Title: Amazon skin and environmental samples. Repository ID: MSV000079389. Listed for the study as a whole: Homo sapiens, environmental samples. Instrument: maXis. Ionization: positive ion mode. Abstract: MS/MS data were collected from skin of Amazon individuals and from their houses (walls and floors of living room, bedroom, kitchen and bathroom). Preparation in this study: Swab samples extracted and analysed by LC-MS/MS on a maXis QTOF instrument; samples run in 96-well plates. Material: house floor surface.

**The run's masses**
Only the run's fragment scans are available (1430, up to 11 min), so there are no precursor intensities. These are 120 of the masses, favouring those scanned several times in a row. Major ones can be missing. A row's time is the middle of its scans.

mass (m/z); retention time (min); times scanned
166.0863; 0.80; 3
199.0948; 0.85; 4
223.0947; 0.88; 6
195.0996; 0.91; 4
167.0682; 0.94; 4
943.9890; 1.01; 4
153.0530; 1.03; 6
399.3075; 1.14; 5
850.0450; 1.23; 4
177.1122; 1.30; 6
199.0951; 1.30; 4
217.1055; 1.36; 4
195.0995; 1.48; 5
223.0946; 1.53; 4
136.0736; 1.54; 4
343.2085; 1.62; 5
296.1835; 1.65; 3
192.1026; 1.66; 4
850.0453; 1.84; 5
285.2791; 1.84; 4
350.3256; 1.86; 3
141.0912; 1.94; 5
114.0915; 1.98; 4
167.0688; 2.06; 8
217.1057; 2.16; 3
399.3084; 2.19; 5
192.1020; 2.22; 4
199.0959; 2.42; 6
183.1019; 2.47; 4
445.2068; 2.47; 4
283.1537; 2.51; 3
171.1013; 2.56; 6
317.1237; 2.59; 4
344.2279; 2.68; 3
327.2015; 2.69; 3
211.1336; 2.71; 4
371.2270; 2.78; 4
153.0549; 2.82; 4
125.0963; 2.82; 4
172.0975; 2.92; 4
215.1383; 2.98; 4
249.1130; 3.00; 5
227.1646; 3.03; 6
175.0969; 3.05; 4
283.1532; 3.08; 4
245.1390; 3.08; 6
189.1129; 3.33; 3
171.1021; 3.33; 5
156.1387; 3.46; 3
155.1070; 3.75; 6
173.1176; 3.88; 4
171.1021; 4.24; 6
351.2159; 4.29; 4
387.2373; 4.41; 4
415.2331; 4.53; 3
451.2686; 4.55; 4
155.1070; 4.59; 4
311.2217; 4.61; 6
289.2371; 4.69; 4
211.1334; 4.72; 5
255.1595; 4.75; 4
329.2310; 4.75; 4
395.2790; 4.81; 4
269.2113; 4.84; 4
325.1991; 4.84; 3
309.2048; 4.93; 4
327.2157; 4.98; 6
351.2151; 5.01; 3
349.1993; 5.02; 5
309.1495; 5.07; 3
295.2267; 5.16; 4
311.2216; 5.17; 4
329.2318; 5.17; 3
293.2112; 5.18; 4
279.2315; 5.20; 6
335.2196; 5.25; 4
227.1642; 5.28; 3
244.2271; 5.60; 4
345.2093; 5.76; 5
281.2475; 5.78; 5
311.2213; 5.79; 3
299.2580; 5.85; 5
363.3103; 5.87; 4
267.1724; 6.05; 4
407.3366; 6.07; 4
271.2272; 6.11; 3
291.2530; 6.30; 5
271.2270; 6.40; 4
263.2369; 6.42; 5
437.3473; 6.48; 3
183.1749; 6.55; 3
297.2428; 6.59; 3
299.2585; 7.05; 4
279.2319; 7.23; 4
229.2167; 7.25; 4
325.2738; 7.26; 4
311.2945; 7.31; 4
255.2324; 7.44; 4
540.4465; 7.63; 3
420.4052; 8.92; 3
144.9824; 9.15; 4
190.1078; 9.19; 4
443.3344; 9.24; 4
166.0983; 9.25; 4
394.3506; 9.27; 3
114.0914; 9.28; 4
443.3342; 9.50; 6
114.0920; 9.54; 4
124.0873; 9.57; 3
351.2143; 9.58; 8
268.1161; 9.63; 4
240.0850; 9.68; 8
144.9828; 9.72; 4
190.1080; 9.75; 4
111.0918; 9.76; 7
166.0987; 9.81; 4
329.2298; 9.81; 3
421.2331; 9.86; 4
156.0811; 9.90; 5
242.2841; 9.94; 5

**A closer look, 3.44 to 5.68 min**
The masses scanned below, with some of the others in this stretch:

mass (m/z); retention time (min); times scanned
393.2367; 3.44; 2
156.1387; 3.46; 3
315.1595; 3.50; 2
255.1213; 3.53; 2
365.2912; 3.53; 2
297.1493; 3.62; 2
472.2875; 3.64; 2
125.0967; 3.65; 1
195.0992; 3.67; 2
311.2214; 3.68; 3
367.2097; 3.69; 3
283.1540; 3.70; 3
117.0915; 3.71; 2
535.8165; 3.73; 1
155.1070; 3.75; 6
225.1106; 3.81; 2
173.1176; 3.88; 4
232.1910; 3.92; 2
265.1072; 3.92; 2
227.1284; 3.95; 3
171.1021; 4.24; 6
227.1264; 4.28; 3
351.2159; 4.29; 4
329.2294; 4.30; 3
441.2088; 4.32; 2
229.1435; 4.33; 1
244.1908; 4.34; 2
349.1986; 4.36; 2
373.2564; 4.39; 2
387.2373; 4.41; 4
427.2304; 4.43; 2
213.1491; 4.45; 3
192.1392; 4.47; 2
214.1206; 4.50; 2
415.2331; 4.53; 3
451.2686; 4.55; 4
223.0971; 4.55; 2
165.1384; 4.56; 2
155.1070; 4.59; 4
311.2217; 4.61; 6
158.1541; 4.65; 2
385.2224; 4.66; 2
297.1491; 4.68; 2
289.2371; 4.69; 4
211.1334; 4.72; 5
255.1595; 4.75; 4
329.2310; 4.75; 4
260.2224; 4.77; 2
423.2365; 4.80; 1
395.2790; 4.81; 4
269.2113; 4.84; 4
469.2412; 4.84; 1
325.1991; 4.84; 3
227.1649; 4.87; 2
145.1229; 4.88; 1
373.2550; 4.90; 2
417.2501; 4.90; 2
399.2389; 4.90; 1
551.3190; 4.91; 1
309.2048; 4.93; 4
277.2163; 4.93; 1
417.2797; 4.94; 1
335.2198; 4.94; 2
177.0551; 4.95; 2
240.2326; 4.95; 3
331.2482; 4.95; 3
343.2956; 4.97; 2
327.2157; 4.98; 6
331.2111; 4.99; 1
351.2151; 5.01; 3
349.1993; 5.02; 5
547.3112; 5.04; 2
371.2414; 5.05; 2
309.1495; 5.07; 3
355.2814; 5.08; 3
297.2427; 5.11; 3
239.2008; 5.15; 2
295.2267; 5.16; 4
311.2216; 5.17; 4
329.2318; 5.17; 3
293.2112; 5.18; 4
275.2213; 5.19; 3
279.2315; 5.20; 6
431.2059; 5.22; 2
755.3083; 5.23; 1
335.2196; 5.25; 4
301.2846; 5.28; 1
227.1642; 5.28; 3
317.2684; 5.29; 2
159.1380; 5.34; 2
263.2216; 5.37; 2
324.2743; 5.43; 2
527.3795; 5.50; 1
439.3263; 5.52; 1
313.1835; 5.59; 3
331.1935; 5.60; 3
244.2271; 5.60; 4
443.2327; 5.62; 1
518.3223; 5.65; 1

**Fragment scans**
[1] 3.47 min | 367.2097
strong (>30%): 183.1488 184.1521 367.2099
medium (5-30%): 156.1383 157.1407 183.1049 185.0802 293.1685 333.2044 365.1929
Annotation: Ion formula probably C18H32NaO6+. This ion alone may not settle the call. Much of the strong signal is not assigned to this ion.

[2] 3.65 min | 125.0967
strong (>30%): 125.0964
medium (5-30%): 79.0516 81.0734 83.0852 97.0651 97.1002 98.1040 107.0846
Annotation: Composition C8H13O+; not identified further.
Assigned peaks:
125.0964: C8H13O+ (precursor)
107.0846: C8H11+
97.1002: C7H13+
97.0651: C6H9O+
83.0852: C6H11+

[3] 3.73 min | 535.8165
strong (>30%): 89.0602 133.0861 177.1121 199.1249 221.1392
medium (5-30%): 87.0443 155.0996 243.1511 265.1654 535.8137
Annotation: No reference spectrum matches. No formula scored well. Fragments with one fitting formula: 89.0602 C4H9O2+, 87.0443 C4H7O2+. Possible markers: 89.0602 (polyethylene glycol unit).

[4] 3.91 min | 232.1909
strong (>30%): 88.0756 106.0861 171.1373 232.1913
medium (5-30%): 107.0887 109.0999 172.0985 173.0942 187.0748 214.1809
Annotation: Likely formula C12H25NO3 ([M+H]+, ion C12H26NO3+).
Assigned peaks:
232.1913: C12H26NO3+ (precursor)
214.1809: C12H24NO2+
171.1373: C10H19O2+
106.0861: C4H12NO2+
88.0756: C4H10NO+
Chance of each structure for C12H25NO3 [M+H]+:
N,N-bis(2-hydroxyethyl)octanamide, CCCCCCCC(=O)N(CCO)CCO, p=45%
something else, p=55%

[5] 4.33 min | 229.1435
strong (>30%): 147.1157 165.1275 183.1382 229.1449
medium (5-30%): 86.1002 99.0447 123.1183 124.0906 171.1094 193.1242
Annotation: Composition C12H21O4+; not identified further. Much of the strong signal is not assigned to this ion.

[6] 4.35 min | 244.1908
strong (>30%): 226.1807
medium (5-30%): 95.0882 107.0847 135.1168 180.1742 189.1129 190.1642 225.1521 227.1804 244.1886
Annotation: Likely formula C13H25NO3 ([M+H]+, ion C13H26NO3+).
Assigned peaks:
244.1886: C13H26NO3+ (precursor)
226.1807: C13H24NO2+
180.1742: C12H22N+
135.1168: C10H15+
107.0847: C8H11+
Chance of each structure for C13H25NO3 [M+H]+:
N-Undecanoylglycine, CCCCCCCCCCC(=O)NCC(=O)O, p=31%
something else, p=69%

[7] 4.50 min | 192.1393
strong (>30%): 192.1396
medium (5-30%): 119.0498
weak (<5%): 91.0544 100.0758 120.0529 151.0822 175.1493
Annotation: Composition C12H18NO+; not identified further.
Assigned peaks:
192.1396: C12H18NO+ (precursor)
119.0498: C8H7O+
100.0758: C5H10NO+
91.0544: C7H7+

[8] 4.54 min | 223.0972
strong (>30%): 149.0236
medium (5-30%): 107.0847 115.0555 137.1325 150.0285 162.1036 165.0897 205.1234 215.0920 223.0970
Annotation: Likely formula C12H14O4 ([M+H]+, ion C12H15O4+).
Assigned peaks:
223.0970: C12H15O4+ (precursor)
149.0236: C8H5O3+
107.0847: C8H11+
Chance of each structure for C12H14O4 [M+H]+:
Monobutyl phthalate, CCCCOC(=O)c1ccccc1C(=O)O, p=24%
Diethyl phthalate, CCOC(=O)c1ccccc1C(=O)OCC, p=6%
something else, p=70%

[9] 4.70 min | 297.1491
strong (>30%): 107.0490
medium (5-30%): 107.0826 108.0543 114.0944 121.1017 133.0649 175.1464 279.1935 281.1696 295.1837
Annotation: Composition C19H21O3+; not identified further.
Assigned peaks:
133.0649: C9H9O+
121.1017: C9H13+
107.0490: C7H7O+

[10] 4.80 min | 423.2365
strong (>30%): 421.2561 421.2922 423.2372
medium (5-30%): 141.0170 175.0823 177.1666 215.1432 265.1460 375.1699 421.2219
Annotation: Ion formula probably C21H36NaO7+. This ion alone may not settle the call. Much of the strong signal is not assigned to this ion.

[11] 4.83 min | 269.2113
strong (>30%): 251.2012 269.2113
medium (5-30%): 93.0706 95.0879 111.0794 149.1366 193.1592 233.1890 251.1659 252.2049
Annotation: Composition C16H29O3+; not identified further.
Assigned peaks:
269.2113: C16H29O3+ (precursor)
251.2012: C16H27O2+
233.1890: C16H25O+
193.1592: C13H21O+
111.0794: C7H11O+
93.0706: C7H9+
Chance of each structure for C16H28O3 [M+H]+:
2-heptyl-6-hydroxy-2,3,6,7,8,9-hexahydrooxecin-10-one, CCCCCCCC1CC=CC(O)CCCC(=O)O1, p=15%
something else, p=85%

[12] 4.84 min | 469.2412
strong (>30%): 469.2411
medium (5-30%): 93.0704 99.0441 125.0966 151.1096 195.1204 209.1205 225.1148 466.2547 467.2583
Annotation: Ion formula probably C22H38NaO9+. This ion alone may not settle the call.

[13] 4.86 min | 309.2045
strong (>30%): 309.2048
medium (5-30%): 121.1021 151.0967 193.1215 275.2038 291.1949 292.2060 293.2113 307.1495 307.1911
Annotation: Ion formula probably C18H29O4+. A better scan would help confirm this.

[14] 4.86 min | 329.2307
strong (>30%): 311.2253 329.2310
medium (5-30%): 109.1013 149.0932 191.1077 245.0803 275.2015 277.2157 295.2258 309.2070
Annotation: Ion formula probably C18H33O5+. A better scan would help confirm this.

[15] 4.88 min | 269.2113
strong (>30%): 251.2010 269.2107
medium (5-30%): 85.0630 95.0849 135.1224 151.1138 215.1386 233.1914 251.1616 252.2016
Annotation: Composition C16H29O3+; not identified further.
Assigned peaks:
269.2107: C16H29O3+ (precursor)
251.2010: C16H27O2+
233.1914: C16H25O+
95.0849: C7H11+
Chance of each structure for C16H28O3 [M+H]+:
NP45, CC1(C)CCCC2(C)C1CCC(C)(O)C2CC(=O)O, p=29%
something else, p=71%

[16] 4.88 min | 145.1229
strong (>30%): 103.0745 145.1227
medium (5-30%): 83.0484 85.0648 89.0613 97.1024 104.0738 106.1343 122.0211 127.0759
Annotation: Likely formula C8H16O2 ([M+H]+, ion C8H17O2+).

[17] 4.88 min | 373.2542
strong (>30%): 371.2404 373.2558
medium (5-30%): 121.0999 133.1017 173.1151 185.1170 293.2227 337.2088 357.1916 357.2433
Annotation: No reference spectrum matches. No formula scored well. Fragments with one fitting formula: 133.1017 C10H13+.

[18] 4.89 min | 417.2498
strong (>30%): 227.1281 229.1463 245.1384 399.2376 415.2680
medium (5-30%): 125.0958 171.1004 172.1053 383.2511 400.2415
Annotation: Ion formula probably C21H37O8+.

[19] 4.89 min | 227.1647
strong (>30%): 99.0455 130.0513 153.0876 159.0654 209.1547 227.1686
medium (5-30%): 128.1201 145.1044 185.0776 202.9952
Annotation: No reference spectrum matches. No formula scored well. Precursor loses H2O to 209.1547.

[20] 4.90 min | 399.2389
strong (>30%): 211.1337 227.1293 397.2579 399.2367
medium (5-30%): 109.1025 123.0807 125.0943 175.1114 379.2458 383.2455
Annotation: Ion formula probably C21H35O7+.

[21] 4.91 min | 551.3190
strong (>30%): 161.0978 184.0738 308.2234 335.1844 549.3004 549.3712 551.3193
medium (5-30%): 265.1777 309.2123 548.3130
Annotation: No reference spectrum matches. No formula scored well.

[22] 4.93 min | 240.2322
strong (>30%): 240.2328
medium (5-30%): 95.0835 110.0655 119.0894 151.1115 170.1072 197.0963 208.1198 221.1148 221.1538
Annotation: Ion formula probably C15H30NO+. A better scan would help confirm this.

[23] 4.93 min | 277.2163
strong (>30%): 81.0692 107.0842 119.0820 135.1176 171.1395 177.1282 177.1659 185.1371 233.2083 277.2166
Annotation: Composition C18H29O2+; not identified further. Much of the strong signal is not assigned to this ion.

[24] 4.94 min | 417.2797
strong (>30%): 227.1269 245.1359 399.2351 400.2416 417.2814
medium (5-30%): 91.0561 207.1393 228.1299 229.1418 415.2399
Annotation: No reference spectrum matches. No formula scored well.

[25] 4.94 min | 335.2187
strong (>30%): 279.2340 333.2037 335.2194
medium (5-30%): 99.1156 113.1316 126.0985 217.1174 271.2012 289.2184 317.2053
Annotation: Ion formula probably C18H32NaO4+. A better scan would help confirm this.

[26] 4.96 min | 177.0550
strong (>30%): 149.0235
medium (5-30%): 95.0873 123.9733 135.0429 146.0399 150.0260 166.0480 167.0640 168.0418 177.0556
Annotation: Ion formula probably C10H9O3+.

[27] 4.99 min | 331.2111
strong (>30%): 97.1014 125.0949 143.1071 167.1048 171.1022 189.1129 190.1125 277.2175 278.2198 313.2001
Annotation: Ion formula probably C17H31O6+.

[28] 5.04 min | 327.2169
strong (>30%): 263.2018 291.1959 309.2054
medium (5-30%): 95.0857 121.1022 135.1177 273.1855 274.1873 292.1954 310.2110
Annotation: Composition C18H31O5+; not identified further.
Assigned peaks:
309.2054: C18H29O4+
291.1959: C18H27O3+
273.1855: C18H25O2+
263.2018: C17H27O2+
135.1177: C10H15+
121.1022: C9H13+
95.0857: C7H11+

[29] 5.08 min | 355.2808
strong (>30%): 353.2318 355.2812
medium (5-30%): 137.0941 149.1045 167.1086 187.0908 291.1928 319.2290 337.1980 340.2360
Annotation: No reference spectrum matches. No formula scored well.

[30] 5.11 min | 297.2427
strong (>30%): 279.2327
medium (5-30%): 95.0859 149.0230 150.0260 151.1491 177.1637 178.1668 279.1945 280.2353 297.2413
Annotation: Composition C18H33O3+; not identified further.
Assigned peaks:
297.2413: C18H33O3+ (precursor)
279.2327: C18H31O2+
177.1637: C13H21+
151.1491: C11H19+
95.0859: C7H11+

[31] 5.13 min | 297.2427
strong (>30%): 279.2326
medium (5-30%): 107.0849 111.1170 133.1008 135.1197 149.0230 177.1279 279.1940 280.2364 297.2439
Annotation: Composition C18H33O3+; not identified further.
Assigned peaks:
297.2439: C18H33O3+ (precursor)
279.2326: C18H31O2+
133.1008: C10H13+
111.1170: C8H15+
107.0849: C8H11+

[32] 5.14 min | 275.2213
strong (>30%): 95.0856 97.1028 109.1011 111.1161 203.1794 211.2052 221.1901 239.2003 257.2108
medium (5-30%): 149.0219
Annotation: Composition C15H31O4+; not identified further.
Assigned peaks:
257.2108: C15H29O3+
239.2003: C15H27O2+
221.1901: C15H25O+
211.2052: C14H27O+
203.1794: C15H23+
111.1161: C8H15+
109.1011: C8H13+
95.0856: C7H11+

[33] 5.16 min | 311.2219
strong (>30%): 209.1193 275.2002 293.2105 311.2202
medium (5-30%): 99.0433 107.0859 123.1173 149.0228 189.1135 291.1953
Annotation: Composition C18H31O4+; not identified further.
Assigned peaks:
311.2202: C18H31O4+ (precursor)
293.2105: C18H29O3+
275.2002: C18H27O2+
123.1173: C9H15+
107.0859: C8H11+
99.0433: C5H7O2+

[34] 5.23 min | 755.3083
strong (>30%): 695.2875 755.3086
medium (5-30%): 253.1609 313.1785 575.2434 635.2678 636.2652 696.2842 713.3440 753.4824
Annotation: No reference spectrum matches. No formula scored well. Precursor loses C2H4O2 to 695.2875, C6H12O6 to 575.2434.

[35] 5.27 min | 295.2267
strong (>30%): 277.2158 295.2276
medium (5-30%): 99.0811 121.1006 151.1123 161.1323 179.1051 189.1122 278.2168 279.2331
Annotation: Composition C18H31O3+; not identified further.
Assigned peaks:
295.2276: C18H31O3+ (precursor)
277.2158: C18H29O2+
161.1323: C12H17+
151.1123: C10H15O+
121.1006: C9H13+
99.0811: C6H11O+

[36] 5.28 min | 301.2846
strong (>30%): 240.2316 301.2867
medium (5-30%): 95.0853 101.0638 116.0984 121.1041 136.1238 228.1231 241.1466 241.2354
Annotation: Ion formula probably C17H37N2O2+.
Assigned peaks:
301.2867: C17H37N2O2+ (precursor)
240.2316: C15H30NO+
95.0853: C7H11+
Chance of each structure for C17H36N2O2 [M+H]+:
lauramidopropyl dimethylamine oxide, CCCCCCCCCCCC(=O)NCCC[N+](C)(C)[O-], p=38%
something else, p=62%

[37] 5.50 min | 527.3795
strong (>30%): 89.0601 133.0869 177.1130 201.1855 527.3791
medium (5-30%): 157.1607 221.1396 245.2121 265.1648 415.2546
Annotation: Likely formula C26H54O10 ([M+H]+, ion C26H55O10+).
Assigned peaks:
527.3791: C26H55O10+ (precursor)
415.2546: C18H39O10+
265.1648: C12H25O6+
245.2121: C14H29O3+
221.1396: C10H21O5+
201.1855: C12H25O2+
177.1130: C8H17O4+
133.0869: C6H13O3+
89.0601: C4H9O2+
Chance of each structure for C26H54O10 [M+H]+:
CCCCCCCCOCCOCCOCCOCCOCCOCCOCCOCCOCCO, p=16%
something else, p=84%

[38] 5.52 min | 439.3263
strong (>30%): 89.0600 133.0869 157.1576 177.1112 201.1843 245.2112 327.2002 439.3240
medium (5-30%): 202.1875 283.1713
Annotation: Likely formula C22H46O8 ([M+H]+, ion C22H47O8+).
Assigned peaks:
439.3240: C22H47O8+ (precursor)
327.2002: C14H31O8+
245.2112: C14H29O3+
201.1843: C12H25O2+
177.1112: C8H17O4+
157.1576: C10H21O+
133.0869: C6H13O3+
89.0600: C4H9O2+
Chance of each structure for C22H46O8 [M+H]+:
CCCCCCCCOCCOCCOCCOCCOCCOCCOCCO, p=26%
something else, p=74%

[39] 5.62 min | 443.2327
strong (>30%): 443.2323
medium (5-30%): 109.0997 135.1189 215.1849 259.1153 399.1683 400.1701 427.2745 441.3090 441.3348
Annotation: Ion formula probably C28H31N2O3+.

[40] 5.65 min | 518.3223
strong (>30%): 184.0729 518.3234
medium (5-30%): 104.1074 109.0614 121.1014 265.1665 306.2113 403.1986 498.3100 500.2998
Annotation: Lipid: LPC 18:3 (C26H48NO7P, [M+H]+).
Assigned peaks:
518.3234: C26H49NO7P+ (precursor)
265.1665: C15H23NO3+•
184.0729: C5H15NO4P+
121.1014: C9H13+
104.1074: C5H14NO+

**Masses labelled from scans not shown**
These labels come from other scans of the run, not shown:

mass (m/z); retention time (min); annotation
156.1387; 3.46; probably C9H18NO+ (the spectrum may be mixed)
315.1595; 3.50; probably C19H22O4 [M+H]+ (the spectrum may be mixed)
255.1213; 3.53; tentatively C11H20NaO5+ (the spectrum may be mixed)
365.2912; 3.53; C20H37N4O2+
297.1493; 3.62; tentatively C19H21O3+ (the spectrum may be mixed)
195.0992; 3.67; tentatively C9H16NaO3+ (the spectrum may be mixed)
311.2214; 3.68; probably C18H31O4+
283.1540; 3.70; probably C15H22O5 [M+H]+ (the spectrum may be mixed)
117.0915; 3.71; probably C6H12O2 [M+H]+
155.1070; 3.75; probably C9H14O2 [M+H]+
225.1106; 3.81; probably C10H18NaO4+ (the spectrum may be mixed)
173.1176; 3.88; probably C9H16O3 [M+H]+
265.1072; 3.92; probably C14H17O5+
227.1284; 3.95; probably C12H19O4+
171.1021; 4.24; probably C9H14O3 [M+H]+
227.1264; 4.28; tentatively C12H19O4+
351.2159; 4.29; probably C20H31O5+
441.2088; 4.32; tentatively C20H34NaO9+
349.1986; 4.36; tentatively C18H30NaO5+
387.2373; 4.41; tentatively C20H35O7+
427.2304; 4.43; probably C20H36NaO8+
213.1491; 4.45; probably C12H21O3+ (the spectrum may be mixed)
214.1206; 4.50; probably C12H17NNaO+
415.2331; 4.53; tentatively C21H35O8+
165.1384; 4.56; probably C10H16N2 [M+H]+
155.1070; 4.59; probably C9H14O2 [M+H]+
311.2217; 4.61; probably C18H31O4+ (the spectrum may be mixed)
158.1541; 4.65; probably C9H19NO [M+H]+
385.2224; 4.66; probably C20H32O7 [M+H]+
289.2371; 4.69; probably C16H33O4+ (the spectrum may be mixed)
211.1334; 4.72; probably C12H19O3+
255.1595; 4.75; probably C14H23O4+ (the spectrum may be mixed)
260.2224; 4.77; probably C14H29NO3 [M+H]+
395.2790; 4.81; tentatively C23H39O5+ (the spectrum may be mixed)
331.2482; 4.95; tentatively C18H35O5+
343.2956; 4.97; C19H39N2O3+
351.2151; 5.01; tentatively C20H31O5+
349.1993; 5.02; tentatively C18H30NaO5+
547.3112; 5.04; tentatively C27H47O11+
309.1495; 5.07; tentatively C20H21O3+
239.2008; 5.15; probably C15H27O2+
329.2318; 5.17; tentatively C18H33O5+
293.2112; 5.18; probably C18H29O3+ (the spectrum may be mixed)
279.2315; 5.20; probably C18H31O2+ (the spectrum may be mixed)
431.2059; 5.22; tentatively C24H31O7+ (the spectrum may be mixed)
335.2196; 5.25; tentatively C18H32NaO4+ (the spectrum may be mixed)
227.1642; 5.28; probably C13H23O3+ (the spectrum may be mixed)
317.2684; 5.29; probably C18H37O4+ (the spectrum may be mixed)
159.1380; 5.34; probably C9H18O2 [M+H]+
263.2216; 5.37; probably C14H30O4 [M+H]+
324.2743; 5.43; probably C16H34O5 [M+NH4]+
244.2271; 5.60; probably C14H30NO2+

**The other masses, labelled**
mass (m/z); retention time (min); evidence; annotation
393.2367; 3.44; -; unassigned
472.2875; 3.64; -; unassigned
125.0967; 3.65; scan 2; C8H13O+
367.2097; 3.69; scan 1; tentatively C18H32NaO6+ (the spectrum may be mixed)
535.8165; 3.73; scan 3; unassigned
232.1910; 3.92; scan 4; probably C12H25NO3 [M+H]+
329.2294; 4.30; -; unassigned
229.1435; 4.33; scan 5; probably C12H21O4+ (the spectrum may be mixed)
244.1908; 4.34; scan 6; probably C13H25NO3 [M+H]+
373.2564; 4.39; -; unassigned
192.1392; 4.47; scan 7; C12H18NO+
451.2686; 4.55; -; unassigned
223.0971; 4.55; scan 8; probably C12H14O4 [M+H]+
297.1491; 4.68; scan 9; C19H21O3+
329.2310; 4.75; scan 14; tentatively C18H33O5+
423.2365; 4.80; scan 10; tentatively C21H36NaO7+ (the spectrum may be mixed)
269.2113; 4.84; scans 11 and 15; C16H29O3+
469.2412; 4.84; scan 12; tentatively C22H38NaO9+
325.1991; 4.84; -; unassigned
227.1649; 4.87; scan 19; unassigned
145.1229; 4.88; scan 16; probably C8H16O2 [M+H]+
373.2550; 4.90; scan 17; unassigned
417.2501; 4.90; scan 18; tentatively C21H37O8+
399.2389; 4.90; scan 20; tentatively C21H35O7+
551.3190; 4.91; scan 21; unassigned
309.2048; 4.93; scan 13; tentatively C18H29O4+
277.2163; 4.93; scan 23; probably C18H29O2+ (the spectrum may be mixed)
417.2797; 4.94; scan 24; unassigned
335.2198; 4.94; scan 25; tentatively C18H32NaO4+
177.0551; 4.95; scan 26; tentatively C10H9O3+
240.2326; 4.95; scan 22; tentatively C15H30NO+
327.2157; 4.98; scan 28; C18H31O5+
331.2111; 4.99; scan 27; tentatively C17H31O6+
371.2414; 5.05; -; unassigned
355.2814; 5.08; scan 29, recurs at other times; unassigned (perhaps background, or a peak's tail)
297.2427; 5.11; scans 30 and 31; C18H33O3+
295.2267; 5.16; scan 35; C18H31O3+
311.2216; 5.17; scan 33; C18H31O4+
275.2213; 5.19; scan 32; C15H31O4+
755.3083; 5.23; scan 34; unassigned
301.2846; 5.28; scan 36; tentatively C17H37N2O2+
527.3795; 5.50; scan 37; probably C26H54O10 [M+H]+, in a PEG-type series, so probably a contaminant
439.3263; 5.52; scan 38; probably C22H46O8 [M+H]+, in a PEG-type series, so probably a contaminant
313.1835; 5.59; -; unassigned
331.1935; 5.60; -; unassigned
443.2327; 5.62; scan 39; tentatively C28H31N2O3+
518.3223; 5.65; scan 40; LPC 18:3, C26H48NO7P [M+H]+